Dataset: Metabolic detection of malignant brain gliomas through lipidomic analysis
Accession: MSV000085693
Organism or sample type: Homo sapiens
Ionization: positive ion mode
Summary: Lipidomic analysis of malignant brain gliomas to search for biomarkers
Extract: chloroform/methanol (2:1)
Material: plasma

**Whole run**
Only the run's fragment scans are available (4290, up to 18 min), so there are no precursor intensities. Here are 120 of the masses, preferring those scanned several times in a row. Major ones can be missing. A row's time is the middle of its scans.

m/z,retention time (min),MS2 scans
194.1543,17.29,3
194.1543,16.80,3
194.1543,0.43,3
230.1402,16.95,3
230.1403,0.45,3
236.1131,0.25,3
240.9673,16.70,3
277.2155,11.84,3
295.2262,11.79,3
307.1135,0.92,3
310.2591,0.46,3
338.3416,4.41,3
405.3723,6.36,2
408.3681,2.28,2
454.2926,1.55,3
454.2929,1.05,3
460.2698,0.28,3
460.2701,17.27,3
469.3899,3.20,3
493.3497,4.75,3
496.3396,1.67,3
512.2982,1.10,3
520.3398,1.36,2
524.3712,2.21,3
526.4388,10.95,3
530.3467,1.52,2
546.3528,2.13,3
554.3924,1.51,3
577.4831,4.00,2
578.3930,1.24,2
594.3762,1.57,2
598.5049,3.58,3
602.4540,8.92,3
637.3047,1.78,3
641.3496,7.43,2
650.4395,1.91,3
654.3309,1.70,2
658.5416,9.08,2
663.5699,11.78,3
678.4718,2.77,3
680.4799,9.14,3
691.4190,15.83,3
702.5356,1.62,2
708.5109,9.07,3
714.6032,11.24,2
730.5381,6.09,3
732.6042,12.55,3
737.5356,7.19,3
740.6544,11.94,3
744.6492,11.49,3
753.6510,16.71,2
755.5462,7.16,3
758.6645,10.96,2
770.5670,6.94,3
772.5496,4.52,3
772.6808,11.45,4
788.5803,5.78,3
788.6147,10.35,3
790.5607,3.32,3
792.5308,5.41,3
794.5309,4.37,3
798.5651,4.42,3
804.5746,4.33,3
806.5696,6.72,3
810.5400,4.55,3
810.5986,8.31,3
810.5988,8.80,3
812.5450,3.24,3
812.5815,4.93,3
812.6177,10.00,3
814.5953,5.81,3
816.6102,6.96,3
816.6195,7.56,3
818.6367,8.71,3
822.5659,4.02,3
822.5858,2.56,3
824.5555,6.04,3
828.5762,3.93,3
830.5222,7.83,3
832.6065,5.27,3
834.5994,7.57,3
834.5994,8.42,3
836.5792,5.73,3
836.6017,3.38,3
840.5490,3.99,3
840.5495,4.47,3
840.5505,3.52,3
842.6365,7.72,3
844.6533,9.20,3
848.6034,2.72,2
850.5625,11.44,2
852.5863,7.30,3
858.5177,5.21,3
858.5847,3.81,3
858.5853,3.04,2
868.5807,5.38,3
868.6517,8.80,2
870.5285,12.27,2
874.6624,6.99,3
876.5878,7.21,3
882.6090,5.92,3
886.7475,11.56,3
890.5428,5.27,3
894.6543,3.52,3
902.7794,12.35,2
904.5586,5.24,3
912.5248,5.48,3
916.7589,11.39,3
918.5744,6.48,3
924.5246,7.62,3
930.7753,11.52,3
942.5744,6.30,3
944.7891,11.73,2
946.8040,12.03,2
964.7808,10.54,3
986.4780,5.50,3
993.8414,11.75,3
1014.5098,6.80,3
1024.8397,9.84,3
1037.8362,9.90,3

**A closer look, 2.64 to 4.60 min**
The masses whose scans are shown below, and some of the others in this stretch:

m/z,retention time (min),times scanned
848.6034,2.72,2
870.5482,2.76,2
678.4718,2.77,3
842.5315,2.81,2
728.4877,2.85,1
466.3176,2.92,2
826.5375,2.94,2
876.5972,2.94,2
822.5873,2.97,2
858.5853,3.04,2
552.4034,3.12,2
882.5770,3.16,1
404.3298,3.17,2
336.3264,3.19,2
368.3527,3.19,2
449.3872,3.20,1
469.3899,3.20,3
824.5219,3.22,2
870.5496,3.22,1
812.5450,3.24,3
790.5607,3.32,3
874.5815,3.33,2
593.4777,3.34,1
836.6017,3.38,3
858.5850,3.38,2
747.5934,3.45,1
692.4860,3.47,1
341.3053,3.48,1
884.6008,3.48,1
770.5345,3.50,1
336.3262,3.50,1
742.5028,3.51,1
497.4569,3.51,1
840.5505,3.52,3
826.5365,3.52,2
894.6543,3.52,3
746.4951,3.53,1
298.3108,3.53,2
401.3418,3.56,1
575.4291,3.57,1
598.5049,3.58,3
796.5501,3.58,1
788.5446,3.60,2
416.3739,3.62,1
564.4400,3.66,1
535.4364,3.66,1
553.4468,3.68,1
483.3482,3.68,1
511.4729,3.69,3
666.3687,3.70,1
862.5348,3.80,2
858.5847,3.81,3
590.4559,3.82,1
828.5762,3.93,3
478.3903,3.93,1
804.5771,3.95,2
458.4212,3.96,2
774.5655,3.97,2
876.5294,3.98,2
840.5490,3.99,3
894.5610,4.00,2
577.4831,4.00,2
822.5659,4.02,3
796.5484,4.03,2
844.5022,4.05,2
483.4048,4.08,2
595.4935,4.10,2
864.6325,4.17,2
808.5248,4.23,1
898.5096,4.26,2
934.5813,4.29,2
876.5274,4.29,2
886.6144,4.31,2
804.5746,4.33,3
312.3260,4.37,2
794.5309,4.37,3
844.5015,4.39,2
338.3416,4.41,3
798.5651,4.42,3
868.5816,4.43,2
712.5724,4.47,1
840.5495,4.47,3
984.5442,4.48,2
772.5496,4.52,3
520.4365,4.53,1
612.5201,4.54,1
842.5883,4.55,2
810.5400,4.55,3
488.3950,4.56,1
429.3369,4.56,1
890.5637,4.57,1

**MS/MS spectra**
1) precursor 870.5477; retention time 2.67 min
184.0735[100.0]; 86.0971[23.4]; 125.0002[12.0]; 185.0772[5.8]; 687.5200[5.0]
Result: Best ion formula, uncertain: C46H81NO12P+.
Peak formulas, by exact mass:
  86.0971 = C5H12N+
  125.0002 = C2H6O4P+
Possible structures (probability):
  0.15 CCCCCC(O)C=CC1C(=O)CC(O)C1CCCCCCC(=O)OC(COC(=O)CCCCCCCCc1oc(CCC)c(C)c1C)COP(=O)(O)OCC[N+](C)(C)C as [M+H]+
  0.08 CCCCCC(O)C=CC1C(=O)CC(O)C1CCCCCCC(=O)OCC(COP(=O)(O)OCC[N+](C)(C)C)OC(=O)CCCCCCCCc1oc(CCC)c(C)c1C as [M+H]+
  0.03 CCC=CCC(C=CC1C2CC(OO2)C1CC=CCCCC(=O)OC(COC(=O)CCCCCCCC=CCCCCCCCC)COP(=O)([O-])OCC[N+](C)(C)C)OO as [M+H]+
  0.74 other

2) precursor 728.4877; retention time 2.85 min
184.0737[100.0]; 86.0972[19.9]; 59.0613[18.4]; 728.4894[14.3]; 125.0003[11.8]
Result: Low-mass fragments fit 86.0972 C5H12N+, 59.0613 C2H7N2+.

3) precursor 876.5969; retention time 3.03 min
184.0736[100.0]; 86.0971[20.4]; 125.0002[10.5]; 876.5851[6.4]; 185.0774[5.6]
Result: Best ion formula, uncertain: C46H87NO12P+. This ion alone may not settle the call.
Peak formulas, by exact mass:
  86.0971 = C5H12N+
  125.0002 = C2H6O4P+

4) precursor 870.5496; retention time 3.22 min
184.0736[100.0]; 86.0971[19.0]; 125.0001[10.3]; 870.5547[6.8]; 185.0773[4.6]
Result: Best ion formula, uncertain: C46H81NO12P+.
Peak formulas, by exact mass:
  86.0971 = C5H12N+
  125.0001 = C2H6O4P+
  870.5547 = precursor
Possible structures (probability):
  0.15 CCCCCC(O)C=CC1C(=O)CC(O)C1CCCCCCC(=O)OC(COC(=O)CCCCCCCCc1oc(CCC)c(C)c1C)COP(=O)(O)OCC[N+](C)(C)C as [M+H]+
  0.08 CCCCCC(O)C=CC1C(=O)CC(O)C1CCCCCCC(=O)OCC(COP(=O)(O)OCC[N+](C)(C)C)OC(=O)CCCCCCCCc1oc(CCC)c(C)c1C as [M+H]+
  0.03 CCC=CCC(C=CC1C2CC(OO2)C1CC=CCCCC(=O)OC(COC(=O)CCCCCCCC=CCCCCCCCC)COP(=O)([O-])OCC[N+](C)(C)C)OO as [M+H]+
  0.74 other

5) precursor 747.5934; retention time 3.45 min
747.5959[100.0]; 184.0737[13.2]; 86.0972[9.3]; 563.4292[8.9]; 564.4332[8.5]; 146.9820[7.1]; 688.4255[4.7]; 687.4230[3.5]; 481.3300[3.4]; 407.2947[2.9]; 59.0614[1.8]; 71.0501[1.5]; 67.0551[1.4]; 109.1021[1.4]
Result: Low-mass fragments fit 109.1021 C8H13+, 86.0972 C5H12N+, 71.0501 C4H7O+, 67.0551 C5H7+, 59.0614 C2H7N2+.

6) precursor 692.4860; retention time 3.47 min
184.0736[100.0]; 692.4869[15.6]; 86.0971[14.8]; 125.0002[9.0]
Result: Ion formula C36H71NO9P+; adduct and structure open.
Peak formulas, by exact mass:
  86.0971 = C5H12N+
  125.0002 = C2H6O4P+
  692.4869 = precursor

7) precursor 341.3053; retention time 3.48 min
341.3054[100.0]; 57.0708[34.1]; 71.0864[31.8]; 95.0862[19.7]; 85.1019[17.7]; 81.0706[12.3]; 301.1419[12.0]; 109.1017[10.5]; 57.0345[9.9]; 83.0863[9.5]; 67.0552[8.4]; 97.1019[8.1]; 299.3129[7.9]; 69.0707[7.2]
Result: Low-mass fragments fit 109.1017 C8H13+, 97.1019 C7H13+, 95.0862 C7H11+, 85.1019 C6H13+, 83.0863 C6H11+, 81.0706 C6H9+, 71.0864 C5H11+, 69.0707 C5H9+, 67.0552 C5H7+, 57.0708 C4H9+, 57.0345 C3H5O+.

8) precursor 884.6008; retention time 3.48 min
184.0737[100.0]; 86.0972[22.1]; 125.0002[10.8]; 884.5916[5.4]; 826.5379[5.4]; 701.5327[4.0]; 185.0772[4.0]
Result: Tentatively CCCCCC=CCC=CCCCCCCCCCC(=O)OC(COC(=O)CCCCCCC1C(O)CC(=O)C1C=CC(O)CCCCC)COP(=O)([O-])OCC[N+](C)(C)C or a related isomer (C48H86NO11P, [M+H]+).
Peak formulas, by exact mass:
  86.0972 = C5H12N+
  125.0002 = C2H6O4P+

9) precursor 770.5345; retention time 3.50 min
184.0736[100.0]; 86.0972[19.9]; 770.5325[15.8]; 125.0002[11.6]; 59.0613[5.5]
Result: Likely the lipid PC 34:4;O (C42H76NO9P, [M+H]+).
Peak formulas, by exact mass:
  86.0972 = C5H12N+
  125.0002 = C2H6O4P+
  770.5325 = precursor

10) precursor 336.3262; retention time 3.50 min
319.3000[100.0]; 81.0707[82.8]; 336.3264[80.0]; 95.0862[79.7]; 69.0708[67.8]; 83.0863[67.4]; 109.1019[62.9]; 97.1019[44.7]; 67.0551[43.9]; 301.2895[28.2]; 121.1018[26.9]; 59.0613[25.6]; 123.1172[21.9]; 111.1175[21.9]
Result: Tentatively the lipid FA 22:2 amide (C22H41NO, [M+H]+).
Peak formulas, by exact mass:
  67.0551 = C5H7+
  69.0708 = C5H9+
  81.0707 = C6H9+
  83.0863 = C6H11+
  95.0862 = C7H11+
  97.1019 = C7H13+
  109.1019 = C8H13+
  111.1175 = C8H15+
  121.1018 = C9H13+
  123.1172 = C9H15+
  301.2895 = C22H37+
  319.3000 = C22H39O+
  336.3264 = precursor

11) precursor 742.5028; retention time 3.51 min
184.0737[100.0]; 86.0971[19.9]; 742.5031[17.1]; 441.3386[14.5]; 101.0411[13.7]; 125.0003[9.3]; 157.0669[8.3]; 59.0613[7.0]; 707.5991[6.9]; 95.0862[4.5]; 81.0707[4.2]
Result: Likely the lipid PC 32:4;O (C40H72NO9P, [M+H]+).
Peak formulas, by exact mass:
  81.0707 = C6H9+
  86.0971 = C5H12N+
  95.0862 = C7H11+
  125.0003 = C2H6O4P+
  742.5031 = precursor

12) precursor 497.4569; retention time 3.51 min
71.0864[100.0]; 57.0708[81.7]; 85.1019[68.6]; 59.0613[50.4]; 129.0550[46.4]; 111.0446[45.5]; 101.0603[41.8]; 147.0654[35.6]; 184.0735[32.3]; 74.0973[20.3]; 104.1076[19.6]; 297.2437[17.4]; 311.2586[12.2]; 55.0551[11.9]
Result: Low-mass fragments fit 104.1076 C5H14NO+, 85.1019 C6H13+, 74.0973 C4H12N+, 71.0864 C5H11+, 59.0613 C2H7N2+, 57.0708 C4H9+, 55.0551 C4H7+. Possible markers: 104.1076 (choline).

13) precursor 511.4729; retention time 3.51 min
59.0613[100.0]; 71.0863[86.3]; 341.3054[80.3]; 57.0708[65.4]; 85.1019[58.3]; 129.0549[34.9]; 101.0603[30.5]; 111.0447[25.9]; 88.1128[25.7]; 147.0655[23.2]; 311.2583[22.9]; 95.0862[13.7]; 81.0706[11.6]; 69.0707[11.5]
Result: Ion formula C32H63O4+; adduct and structure open. Class: Fatty Acyls.
Peak formulas, by exact mass:
  57.0708 = C4H9+
  69.0707 = C5H9+
  71.0863 = C5H11+
  81.0706 = C6H9+
  85.1019 = C6H13+
  95.0862 = C7H11+
  101.0603 = C5H9O2+
  111.0447 = C6H7O2+
  129.0549 = C6H9O3+
  147.0655 = C6H11O4+
  311.2583 = C19H35O3+
  341.3054 = C21H41O3+

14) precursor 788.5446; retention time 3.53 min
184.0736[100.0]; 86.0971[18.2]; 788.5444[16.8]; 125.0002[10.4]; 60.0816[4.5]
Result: Likely the lipid PS 36:2 (C42H78NO10P, [M+H]+).
Peak formulas, by exact mass:
  60.0816 = C3H10N+
  86.0971 = C5H12N+
  125.0002 = C2H6O4P+
  788.5444 = precursor

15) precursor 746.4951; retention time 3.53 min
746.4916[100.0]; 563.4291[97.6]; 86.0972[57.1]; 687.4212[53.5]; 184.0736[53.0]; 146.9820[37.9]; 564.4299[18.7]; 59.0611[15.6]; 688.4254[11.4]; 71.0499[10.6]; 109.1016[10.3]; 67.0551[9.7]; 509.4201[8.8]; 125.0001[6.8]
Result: Best ion formula, uncertain: C37H74NNaO10P+.
Peak formulas, by exact mass:
  67.0551 = C5H7+
  71.0499 = C4H7O+
  86.0972 = C5H12N+
  109.1016 = C8H13+
  146.9820 = C2H5NaO4P+
  687.4212 = C34H65NaO10P+
  746.4916 = precursor
Possible structures for C37H74NO10P [M+Na]+ (probability):
  0.18 CCCCCCCCCCCCCCCCCC(=O)OCC(COP(=O)([O-])OCC[N+](C)(C)C)OC(=O)CCCCCCCC(OC)OC (in silico)
  0.82 other

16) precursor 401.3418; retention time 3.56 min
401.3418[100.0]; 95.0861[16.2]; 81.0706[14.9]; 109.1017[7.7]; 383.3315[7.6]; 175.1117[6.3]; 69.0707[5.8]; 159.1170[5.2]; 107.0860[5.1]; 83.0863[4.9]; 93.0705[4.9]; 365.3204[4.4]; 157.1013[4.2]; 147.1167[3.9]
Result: [M+H]+ of 7-Oxocholesterol (C27H44O2); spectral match. CC(C)CCCC(C)C1CCC2C3C(=O)C=C4CC(O)CCC4(C)C3CCC12C.
Peak formulas, by exact mass:
  69.0707 = C5H9+
  81.0706 = C6H9+
  83.0863 = C6H11+
  93.0705 = C7H9+
  95.0861 = C7H11+
  107.0860 = C8H11+
  109.1017 = C8H13+
  147.1167 = C11H15+
  157.1013 = C12H13+
  159.1170 = C12H15+
  175.1117 = C12H15O+
  365.3204 = C27H41+
  383.3315 = C27H43O+
  401.3418 = precursor

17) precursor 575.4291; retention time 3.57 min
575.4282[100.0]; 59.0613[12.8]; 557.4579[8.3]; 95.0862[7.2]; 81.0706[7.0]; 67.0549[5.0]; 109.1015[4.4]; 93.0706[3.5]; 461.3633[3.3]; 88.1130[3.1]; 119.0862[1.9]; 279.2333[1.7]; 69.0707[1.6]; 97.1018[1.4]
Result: Low-mass fragments fit 119.0862 C9H11+, 109.1015 C8H13+, 97.1018 C7H13+, 95.0862 C7H11+, 93.0706 C7H9+, 88.1130 C5H14N+, 81.0706 C6H9+, 69.0707 C5H9+, 67.0549 C5H7+, 59.0613 C2H7N2+.

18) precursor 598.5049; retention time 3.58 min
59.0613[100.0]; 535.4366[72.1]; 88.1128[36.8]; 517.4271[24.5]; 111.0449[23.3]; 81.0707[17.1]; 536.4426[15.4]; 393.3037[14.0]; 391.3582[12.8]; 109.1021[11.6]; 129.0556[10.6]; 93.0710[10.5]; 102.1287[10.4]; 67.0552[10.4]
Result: Best ion formula, uncertain: C35H68NO6+.
Peak formulas, by exact mass:
  67.0552 = C5H7+
  81.0707 = C6H9+
  93.0710 = C7H9+
  109.1021 = C8H13+
  111.0449 = C6H7O2+
  129.0556 = C6H9O3+
  391.3582 = C26H47O2+
  517.4271 = C33H57O4+
  535.4366 = C33H59O5+

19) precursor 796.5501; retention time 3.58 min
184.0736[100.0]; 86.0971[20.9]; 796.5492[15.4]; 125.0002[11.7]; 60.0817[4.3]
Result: Likely formula C44H78NO9P ([M+H]+, ion C44H79NO9P+).
Peak formulas, by exact mass:
  60.0817 = C3H10N+
  86.0971 = C5H12N+
  125.0002 = C2H6O4P+
  796.5492 = precursor

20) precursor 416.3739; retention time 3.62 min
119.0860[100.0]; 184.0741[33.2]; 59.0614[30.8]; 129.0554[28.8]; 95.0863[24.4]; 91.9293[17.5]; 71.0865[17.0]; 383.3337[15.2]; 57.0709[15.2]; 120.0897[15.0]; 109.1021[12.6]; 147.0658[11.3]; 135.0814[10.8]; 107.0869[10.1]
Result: Low-mass fragments fit 135.0814 C9H11O+, 119.0860 C9H11+, 109.1021 C8H13+, 107.0869 C8H11+, 95.0863 C7H11+, 71.0865 C5H11+, 59.0614 C2H7N2+, 57.0709 C4H9+.

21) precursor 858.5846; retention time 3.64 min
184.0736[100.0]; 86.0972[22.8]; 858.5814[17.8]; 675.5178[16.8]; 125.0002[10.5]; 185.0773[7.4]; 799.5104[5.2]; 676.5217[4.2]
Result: Likely formula C46H84NO11P ([M+H]+, ion C46H85NO11P+). Class: Glycerophospholipids.
Peak formulas, by exact mass:
  86.0972 = C5H12N+
  125.0002 = C2H6O4P+
  799.5104 = C43H76O11P+
  858.5814 = precursor
Possible structures for C46H84NO11P [M+H]+ (probability):
  0.05 CCC=CCC(C=CC1C2CC(OO2)C1CC=CCCCC(=O)OC(COCCCCCCCCCCCCCCCCCC)COP(=O)([O-])OCC[N+](C)(C)C)OO
  0.04 CCCCCCCCCCCCCCCCCC(=O)OCC(COP(=O)([O-])OCC[N+](C)(C)C)OC(=O)CCCC=CCC1C(O)CC(=O)C1C=CC(O)CCCCC
  0.91 other

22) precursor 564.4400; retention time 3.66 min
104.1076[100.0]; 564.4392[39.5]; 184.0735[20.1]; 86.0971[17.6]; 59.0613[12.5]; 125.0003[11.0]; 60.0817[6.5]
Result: Likely formula C30H62NO6P ([M+H]+, ion C30H63NO6P+).
Peak formulas, by exact mass:
  60.0817 = C3H10N+
  86.0971 = C5H12N+
  104.1076 = C5H14NO+
  125.0003 = C2H6O4P+
  564.4392 = precursor

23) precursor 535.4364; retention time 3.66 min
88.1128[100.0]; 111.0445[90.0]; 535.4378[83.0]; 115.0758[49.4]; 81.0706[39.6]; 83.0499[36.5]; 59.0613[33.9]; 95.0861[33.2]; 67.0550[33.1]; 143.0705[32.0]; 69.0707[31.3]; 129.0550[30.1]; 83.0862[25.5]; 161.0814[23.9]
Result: Low-mass fragments fit 95.0861 C7H11+, 88.1128 C5H14N+, 83.0862 C6H11+, 81.0706 C6H9+, 69.0707 C5H9+, 67.0550 C5H7+, 59.0613 C2H7N2+.

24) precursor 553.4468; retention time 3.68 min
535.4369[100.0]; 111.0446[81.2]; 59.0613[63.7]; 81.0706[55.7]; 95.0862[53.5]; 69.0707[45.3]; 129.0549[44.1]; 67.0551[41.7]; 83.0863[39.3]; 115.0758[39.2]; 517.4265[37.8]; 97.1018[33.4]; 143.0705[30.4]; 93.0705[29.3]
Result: Precursor loses H2O to 535.4369, 2 H2O to 517.4265. Low-mass fragments fit 97.1018 C7H13+, 95.0862 C7H11+, 93.0705 C7H9+, 83.0863 C6H11+, 81.0706 C6H9+, 69.0707 C5H9+, 67.0551 C5H7+, 59.0613 C2H7N2+.

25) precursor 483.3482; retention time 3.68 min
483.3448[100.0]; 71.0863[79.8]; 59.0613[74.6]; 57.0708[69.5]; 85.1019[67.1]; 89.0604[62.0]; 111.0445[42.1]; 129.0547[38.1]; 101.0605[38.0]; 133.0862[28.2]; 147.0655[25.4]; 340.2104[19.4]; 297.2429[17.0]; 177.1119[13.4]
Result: Low-mass fragments fit 89.0604 C4H9O2+, 85.1019 C6H13+, 71.0863 C5H11+, 59.0613 C2H7N2+, 57.0708 C4H9+. Possible markers: 89.0604 (polyethylene glycol unit).

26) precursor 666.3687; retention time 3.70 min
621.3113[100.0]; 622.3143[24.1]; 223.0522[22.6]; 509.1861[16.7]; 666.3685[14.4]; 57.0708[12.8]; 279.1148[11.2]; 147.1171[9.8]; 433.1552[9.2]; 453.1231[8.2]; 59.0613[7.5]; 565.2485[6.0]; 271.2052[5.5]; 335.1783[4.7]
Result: Precursor loses C2H7N to 621.3113. Low-mass fragments fit 147.1171 C11H15+, 59.0613 C2H7N2+, 57.0708 C4H9+.

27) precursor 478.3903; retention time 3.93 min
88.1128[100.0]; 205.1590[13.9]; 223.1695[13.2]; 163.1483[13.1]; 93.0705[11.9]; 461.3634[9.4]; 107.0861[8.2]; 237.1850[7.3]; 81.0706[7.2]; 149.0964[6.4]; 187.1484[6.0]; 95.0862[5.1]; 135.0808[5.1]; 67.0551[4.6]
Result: Best ion formula, uncertain: C29H52NO4+.
Peak formulas, by exact mass:
  67.0551 = C5H7+
  81.0706 = C6H9+
  88.1128 = C5H14N+
  93.0705 = C7H9+
  95.0862 = C7H11+
  107.0861 = C8H11+
  135.0808 = C9H11O+
  149.0964 = C10H13O+
  163.1483 = C12H19+
  187.1484 = C14H19+
  205.1590 = C14H21O+
  223.1695 = C14H23O2+
  237.1850 = C15H25O2+
  461.3634 = C29H49O4+

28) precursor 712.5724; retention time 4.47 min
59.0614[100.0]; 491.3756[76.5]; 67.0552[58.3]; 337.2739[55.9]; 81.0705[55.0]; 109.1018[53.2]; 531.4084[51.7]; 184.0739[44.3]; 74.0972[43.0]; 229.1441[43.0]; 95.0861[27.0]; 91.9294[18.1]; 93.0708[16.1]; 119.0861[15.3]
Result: Low-mass fragments fit 119.0861 C9H11+, 109.1018 C8H13+, 95.0861 C7H11+, 93.0708 C7H9+, 81.0705 C6H9+, 74.0972 C4H12N+, 67.0552 C5H7+, 59.0614 C2H7N2+.

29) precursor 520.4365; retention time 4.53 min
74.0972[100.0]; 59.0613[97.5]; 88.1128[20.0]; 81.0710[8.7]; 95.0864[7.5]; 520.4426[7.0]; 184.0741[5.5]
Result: Low-mass fragments fit 95.0864 C7H11+, 88.1128 C5H14N+, 81.0710 C6H9+, 74.0972 C4H12N+, 59.0613 C2H7N2+.

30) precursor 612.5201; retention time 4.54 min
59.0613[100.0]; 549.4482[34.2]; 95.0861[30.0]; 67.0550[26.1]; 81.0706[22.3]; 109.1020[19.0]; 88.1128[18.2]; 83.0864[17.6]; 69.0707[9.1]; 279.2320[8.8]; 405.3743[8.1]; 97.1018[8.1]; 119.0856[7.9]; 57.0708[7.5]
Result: Best ion formula, uncertain: C36H70NO6+.

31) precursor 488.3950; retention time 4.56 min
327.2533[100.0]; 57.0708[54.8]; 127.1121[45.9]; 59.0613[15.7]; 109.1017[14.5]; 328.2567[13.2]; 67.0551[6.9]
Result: Best ion formula, uncertain: C27H54NO6+.
Peak formulas, by exact mass:
  57.0708 = C4H9+
  67.0551 = C5H7+
  109.1017 = C8H13+
  127.1121 = C8H15O+
  327.2533 = C19H35O4+

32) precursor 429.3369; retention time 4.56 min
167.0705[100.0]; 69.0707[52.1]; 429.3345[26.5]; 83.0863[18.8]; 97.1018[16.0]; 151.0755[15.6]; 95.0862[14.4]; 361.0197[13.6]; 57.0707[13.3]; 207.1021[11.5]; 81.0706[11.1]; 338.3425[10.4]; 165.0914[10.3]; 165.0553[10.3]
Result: Ion formula C28H45O3+; adduct and structure open.
Peak formulas, by exact mass:
  57.0707 = C4H9+
  69.0707 = C5H9+
  81.0706 = C6H9+
  83.0863 = C6H11+
  95.0862 = C7H11+
  97.1018 = C7H13+
  151.0755 = C9H11O2+
  165.0553 = C9H9O3+
  165.0914 = C10H13O2+
  167.0705 = C9H11O3+
  207.1021 = C12H15O3+
  429.3345 = precursor

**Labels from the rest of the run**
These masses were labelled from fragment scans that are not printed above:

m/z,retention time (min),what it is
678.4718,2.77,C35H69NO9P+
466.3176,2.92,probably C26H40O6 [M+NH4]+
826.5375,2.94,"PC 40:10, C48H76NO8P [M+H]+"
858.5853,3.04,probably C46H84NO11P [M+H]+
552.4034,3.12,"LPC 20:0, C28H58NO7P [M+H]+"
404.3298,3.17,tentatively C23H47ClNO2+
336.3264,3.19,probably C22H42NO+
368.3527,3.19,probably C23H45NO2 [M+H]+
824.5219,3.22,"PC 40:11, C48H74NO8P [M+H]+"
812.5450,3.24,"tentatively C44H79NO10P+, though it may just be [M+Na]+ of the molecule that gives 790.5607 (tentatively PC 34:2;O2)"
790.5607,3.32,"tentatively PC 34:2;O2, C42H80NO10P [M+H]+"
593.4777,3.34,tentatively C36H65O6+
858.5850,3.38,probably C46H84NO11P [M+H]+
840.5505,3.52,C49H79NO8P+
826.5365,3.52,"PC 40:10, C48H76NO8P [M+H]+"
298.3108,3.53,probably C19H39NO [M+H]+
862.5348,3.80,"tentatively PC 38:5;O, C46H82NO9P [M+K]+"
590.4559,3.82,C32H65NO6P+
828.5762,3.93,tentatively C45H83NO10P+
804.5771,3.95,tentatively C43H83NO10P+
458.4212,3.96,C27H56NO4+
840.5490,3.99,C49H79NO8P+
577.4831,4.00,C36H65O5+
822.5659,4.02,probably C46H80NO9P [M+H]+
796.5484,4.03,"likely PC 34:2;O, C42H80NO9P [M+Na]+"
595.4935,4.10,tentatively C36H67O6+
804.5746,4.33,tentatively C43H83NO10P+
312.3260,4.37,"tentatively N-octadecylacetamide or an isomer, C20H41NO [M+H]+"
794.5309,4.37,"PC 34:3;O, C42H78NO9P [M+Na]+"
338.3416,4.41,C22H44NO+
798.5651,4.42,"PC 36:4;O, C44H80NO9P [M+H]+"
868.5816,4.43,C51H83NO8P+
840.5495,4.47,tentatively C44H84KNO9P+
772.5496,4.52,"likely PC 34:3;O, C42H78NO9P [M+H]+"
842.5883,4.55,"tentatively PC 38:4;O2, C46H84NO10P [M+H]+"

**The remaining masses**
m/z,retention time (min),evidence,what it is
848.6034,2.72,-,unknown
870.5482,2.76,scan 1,tentatively C46H81NO12P+
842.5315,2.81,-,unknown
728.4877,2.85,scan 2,unknown
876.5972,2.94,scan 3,tentatively C46H87NO12P+
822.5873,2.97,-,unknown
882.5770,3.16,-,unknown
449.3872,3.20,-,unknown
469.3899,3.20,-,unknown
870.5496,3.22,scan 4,tentatively C46H81NO12P+
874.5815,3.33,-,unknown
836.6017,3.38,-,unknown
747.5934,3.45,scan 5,unknown
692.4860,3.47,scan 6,C36H71NO9P+
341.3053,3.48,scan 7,unknown
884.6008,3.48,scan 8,"tentatively CCCCCC=CCC=CCCCCCCCCCC(=O)OC(COC(=O)CCCCCCC1C(O)CC(=O)C1C=CC(O)CCCCC)COP(=O)([O-])OCC[N+](C)(C)C or an isomer, C48H86NO11P [M+H]+"
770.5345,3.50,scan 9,"likely PC 34:4;O, C42H76NO9P [M+H]+"
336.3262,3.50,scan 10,"tentatively FA 22:2 amide, C22H41NO [M+H]+, usually a lab contaminant"
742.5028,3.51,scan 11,"likely PC 32:4;O, C40H72NO9P [M+H]+"
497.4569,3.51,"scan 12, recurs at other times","unknown (perhaps background, or a peak's tail)"
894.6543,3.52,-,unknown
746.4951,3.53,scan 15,tentatively C37H74NNaO10P+
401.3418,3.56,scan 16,"putatively 7-Oxocholesterol, C27H44O2 [M+H]+"
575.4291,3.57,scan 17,unknown
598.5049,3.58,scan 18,tentatively C35H68NO6+
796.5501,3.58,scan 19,probably C44H78NO9P [M+H]+
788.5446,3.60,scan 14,"likely PS 36:2, C42H78NO10P [M+H]+"
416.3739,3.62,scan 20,unknown
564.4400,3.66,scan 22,probably C30H62NO6P [M+H]+
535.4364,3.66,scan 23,unknown
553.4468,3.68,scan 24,unknown
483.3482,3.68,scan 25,unknown
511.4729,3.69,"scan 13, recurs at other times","C32H63O4+ (perhaps background, or a peak's tail)"
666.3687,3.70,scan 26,unknown
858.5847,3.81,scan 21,probably C46H84NO11P [M+H]+
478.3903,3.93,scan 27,tentatively C29H52NO4+
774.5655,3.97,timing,probably [M+H]+ of the molecule that gives 796.5484 (likely PC 34:2;O)
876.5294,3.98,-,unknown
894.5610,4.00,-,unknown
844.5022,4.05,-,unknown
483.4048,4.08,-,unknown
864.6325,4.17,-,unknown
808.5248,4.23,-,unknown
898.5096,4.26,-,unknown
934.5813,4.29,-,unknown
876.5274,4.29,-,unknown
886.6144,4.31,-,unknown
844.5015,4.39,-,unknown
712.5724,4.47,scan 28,unknown
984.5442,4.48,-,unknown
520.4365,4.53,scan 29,unknown
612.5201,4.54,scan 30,tentatively C36H70NO6+
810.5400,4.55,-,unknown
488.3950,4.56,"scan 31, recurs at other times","tentatively C27H54NO6+ (perhaps background, or a peak's tail)"
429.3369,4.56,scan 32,C28H45O3+
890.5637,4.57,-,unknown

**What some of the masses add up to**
- At 4.03 min, 2 masses probably come from one molecule, likely PC 34:2;O (C42H80NO9P): 796.5484 [M+Na]+ and 774.5655 [M+H]+.